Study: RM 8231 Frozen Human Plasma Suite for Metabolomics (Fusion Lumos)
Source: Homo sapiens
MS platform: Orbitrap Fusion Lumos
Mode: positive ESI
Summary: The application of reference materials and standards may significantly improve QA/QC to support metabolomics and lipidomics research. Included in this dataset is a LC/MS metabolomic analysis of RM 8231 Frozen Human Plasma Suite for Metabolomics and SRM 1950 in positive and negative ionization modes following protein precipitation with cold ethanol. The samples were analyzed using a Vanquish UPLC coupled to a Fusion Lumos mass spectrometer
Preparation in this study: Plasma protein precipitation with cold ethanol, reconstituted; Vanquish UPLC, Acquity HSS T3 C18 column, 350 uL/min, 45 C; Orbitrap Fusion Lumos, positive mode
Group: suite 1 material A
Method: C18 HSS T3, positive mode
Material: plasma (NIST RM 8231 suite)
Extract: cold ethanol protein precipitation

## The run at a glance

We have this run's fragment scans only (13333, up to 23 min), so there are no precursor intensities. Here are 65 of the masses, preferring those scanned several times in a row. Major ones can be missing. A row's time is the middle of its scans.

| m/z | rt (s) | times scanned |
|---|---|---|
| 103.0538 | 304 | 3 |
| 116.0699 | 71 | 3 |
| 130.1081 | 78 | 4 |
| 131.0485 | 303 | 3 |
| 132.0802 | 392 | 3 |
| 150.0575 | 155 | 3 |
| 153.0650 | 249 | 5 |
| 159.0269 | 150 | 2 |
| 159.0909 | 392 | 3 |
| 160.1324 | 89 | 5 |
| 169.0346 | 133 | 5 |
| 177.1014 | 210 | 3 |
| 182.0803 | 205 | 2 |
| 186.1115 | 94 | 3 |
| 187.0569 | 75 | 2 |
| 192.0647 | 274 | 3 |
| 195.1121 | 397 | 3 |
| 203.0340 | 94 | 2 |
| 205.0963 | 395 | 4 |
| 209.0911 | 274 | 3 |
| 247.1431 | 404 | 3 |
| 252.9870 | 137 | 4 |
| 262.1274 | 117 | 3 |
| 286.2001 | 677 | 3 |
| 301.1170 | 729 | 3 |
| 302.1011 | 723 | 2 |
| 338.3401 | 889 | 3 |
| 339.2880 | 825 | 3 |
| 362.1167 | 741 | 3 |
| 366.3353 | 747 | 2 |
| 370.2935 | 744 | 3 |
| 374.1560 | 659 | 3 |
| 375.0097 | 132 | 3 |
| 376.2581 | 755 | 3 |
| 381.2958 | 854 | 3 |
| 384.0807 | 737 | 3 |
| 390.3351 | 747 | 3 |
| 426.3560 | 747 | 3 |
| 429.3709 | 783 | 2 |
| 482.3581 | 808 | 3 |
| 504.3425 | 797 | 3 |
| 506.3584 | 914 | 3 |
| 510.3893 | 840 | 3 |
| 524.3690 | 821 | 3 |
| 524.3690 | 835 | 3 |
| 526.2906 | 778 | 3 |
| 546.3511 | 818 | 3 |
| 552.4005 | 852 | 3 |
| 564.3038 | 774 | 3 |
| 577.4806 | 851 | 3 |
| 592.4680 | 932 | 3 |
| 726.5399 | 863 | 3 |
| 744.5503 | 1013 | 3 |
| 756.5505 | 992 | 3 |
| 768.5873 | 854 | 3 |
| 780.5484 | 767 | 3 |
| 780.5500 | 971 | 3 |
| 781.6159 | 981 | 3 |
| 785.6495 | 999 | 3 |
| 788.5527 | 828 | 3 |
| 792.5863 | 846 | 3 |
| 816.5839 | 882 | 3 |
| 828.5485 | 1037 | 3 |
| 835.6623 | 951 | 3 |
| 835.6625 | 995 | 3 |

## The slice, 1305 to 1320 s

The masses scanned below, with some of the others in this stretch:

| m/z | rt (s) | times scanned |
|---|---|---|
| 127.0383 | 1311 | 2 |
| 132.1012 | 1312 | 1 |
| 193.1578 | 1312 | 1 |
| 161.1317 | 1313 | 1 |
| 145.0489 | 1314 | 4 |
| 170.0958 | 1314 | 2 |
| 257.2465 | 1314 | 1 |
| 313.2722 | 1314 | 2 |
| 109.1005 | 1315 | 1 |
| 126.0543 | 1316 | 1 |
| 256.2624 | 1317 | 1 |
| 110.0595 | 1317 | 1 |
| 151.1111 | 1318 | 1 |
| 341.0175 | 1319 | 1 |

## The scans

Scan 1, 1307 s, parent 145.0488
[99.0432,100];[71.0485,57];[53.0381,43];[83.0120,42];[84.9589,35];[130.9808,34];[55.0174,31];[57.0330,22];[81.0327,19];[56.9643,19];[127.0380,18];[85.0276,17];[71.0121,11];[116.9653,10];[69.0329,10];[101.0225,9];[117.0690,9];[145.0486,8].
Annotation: Assigned product ions: 99.0432 C5H7O2+, 71.0485 C4H7O+. Ion formula C6H9O4+; adduct and structure open. May be an in-source fragment. Estimated probability 1.00.

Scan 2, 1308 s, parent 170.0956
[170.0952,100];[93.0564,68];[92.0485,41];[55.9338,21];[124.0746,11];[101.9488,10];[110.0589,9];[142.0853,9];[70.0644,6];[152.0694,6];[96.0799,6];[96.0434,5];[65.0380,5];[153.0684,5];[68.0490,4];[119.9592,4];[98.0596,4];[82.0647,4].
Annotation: Fragment formulas: 92.0485 C6H6N+, 70.0644 C4H8N+, 65.0380 C5H5+. Ion formula C12H12N+; adduct and structure open. Estimated probability 1.00.

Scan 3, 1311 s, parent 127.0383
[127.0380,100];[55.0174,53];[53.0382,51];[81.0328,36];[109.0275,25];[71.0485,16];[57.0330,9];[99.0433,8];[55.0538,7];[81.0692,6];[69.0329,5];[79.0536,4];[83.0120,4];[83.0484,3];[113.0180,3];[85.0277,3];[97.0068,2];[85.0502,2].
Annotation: Fragments: 81.0328 C5H5O+, 55.0174 C3H3O+, 53.0382 C4H5+. Ion formula C6H7O3+; adduct and structure open. Estimated probability 0.99.

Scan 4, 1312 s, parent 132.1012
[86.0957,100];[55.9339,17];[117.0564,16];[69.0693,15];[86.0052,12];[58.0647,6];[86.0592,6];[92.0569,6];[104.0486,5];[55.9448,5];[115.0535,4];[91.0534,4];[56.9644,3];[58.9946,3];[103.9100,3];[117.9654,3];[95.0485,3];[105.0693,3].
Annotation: Fragments: 86.0957 C5H12N+, 86.0592 C4H8NO+, 69.0693 C5H9+, 58.0647 C3H8N+. Likely formula C6H13NO2 ([M+H]+, ion C6H14NO2+). Estimated probability 0.99. Likely class: Carboxylic acids and derivatives.
Possible structures for C6H13NO2 [M+H]+ (probability): Isoleucine, CCC(C)C(N)C(=O)O: 0.33; Leucine, CC(C)CC(N)C(=O)O: 0.05; something else: 0.62

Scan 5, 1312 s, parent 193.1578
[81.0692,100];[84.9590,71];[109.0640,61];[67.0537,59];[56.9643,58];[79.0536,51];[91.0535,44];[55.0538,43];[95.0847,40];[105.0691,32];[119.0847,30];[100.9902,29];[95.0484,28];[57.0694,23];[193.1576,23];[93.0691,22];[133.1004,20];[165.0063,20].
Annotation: Ion formula C13H21O+; adduct and structure open. Estimated probability 1.00.

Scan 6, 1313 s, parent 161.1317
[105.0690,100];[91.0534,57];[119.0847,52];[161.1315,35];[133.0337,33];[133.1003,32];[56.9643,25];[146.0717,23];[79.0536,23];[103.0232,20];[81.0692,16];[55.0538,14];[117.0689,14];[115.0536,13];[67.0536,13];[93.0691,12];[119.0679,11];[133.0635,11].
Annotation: Fragment formulas: 133.1003 C10H13+, 119.0847 C9H11+, 105.0690 C8H9+, 91.0534 C7H7+, 81.0692 C6H9+, 79.0536 C6H7+. Ion formula C12H17+; adduct and structure open. Estimated probability 0.99.

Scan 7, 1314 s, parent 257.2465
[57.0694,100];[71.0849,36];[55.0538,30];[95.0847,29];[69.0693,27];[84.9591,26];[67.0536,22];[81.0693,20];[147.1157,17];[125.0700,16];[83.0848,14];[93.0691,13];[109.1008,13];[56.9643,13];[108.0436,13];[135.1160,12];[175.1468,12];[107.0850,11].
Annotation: Fragments: 71.0849 C5H11+, 57.0694 C4H9+. Ion formula C16H33O2+; adduct and structure open. Estimated probability 1.00.
Possible structures for C16H32O2 [M+H]+ (probability): Palmitic acid, CCCCCCCCCCCCCCCC(=O)O: 0.07; something else: 0.93

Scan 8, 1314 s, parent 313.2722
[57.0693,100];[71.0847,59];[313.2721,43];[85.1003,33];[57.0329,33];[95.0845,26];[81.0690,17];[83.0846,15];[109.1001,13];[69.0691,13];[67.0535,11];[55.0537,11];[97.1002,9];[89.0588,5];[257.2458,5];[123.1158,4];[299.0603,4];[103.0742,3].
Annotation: Assigned product ions: 71.0847 C5H11+, 57.0693 C4H9+. Ion formula C19H37O3+; adduct and structure open. Estimated probability 1.00.

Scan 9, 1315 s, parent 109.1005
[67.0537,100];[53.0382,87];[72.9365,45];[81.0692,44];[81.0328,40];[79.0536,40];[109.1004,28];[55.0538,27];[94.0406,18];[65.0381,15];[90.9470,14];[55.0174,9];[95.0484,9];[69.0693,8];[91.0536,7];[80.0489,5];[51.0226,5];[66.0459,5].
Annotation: Peaks explained: 81.0692 C6H9+, 79.0536 C6H7+, 67.0537 C5H7+, 65.0381 C5H5+, 55.0538 C4H7+, 53.0382 C4H5+. Ion formula C8H13+; adduct and structure open. May be an in-source fragment. Estimated probability 1.00.

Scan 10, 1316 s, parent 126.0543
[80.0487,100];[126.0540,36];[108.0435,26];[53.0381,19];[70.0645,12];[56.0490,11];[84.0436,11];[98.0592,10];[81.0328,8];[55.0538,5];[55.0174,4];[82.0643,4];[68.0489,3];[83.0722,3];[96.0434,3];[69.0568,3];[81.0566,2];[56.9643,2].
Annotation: Fragment formulas: 108.0435 C6H6NO+, 80.0487 C5H6N+, 53.0381 C4H5+. Ion formula C6H8NO2+; adduct and structure open. Estimated probability 1.00.

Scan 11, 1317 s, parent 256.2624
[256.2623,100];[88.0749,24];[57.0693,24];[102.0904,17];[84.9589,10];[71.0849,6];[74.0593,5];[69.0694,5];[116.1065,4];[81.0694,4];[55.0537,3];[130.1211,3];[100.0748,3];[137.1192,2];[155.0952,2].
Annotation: Assigned ions: 88.0749 C4H10NO+, 57.0693 C4H9+. [M+H]+ of Palmitamide (C16H33NO); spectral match. CCCCCCCCCCCCCCCC(N)=O Branching and double-bond position are not determined by this spectrum.

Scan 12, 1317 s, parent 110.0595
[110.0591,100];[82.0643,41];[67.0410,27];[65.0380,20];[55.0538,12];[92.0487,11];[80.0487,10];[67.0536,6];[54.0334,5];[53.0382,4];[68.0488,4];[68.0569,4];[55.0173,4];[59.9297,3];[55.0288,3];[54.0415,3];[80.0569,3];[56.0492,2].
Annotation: Assigned product ions: 92.0487 C6H6N+, 82.0643 C5H8N+, 65.0380 C5H5+, 55.0538 C4H7+. Ion formula C6H8NO+; adduct and structure open. Estimated probability 1.00.

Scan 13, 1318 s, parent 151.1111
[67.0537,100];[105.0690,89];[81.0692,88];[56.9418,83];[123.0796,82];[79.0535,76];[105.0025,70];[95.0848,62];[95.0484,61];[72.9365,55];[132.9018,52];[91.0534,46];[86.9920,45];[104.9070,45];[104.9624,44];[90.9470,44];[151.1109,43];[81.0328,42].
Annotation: Peaks explained: 123.0796 C8H11O+, 105.0690 C8H9+, 81.0692 C6H9+, 67.0537 C5H7+. Ion formula C10H15O+; adduct and structure open. Estimated probability 0.99.

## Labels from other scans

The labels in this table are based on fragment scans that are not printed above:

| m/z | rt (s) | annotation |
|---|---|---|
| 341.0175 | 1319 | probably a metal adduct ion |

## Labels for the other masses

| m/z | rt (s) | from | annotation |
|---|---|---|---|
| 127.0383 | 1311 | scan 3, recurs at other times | C6H7O3+ (perhaps background, or a peak's tail) |
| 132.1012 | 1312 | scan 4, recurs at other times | probably C6H13NO2 [M+H]+ (perhaps background, or a peak's tail) |
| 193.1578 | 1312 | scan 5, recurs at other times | C13H21O+ (perhaps background, or a peak's tail) |
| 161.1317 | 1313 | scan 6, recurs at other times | C12H17+ (perhaps background, or a peak's tail) |
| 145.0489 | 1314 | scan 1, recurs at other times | C6H9O4+ (perhaps background, or a peak's tail) |
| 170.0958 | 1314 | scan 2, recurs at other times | C12H12N+ (perhaps background, or a peak's tail) |
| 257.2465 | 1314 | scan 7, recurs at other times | C16H33O2+ (perhaps background, or a peak's tail) |
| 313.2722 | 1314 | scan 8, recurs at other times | C19H37O3+ (perhaps background, or a peak's tail) |
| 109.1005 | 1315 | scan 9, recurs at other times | C8H13+ (perhaps background, or a peak's tail) |
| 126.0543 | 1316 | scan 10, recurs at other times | C6H8NO2+ (perhaps background, or a peak's tail) |
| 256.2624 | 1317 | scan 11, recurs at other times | putatively Palmitamide or an isomer, C16H33NO [M+H]+, usually a lab contaminant (perhaps background, or a peak's tail) |
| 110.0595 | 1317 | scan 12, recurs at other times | C6H8NO+ (perhaps background, or a peak's tail) |
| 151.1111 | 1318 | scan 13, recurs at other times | C10H15O+ (perhaps background, or a peak's tail) |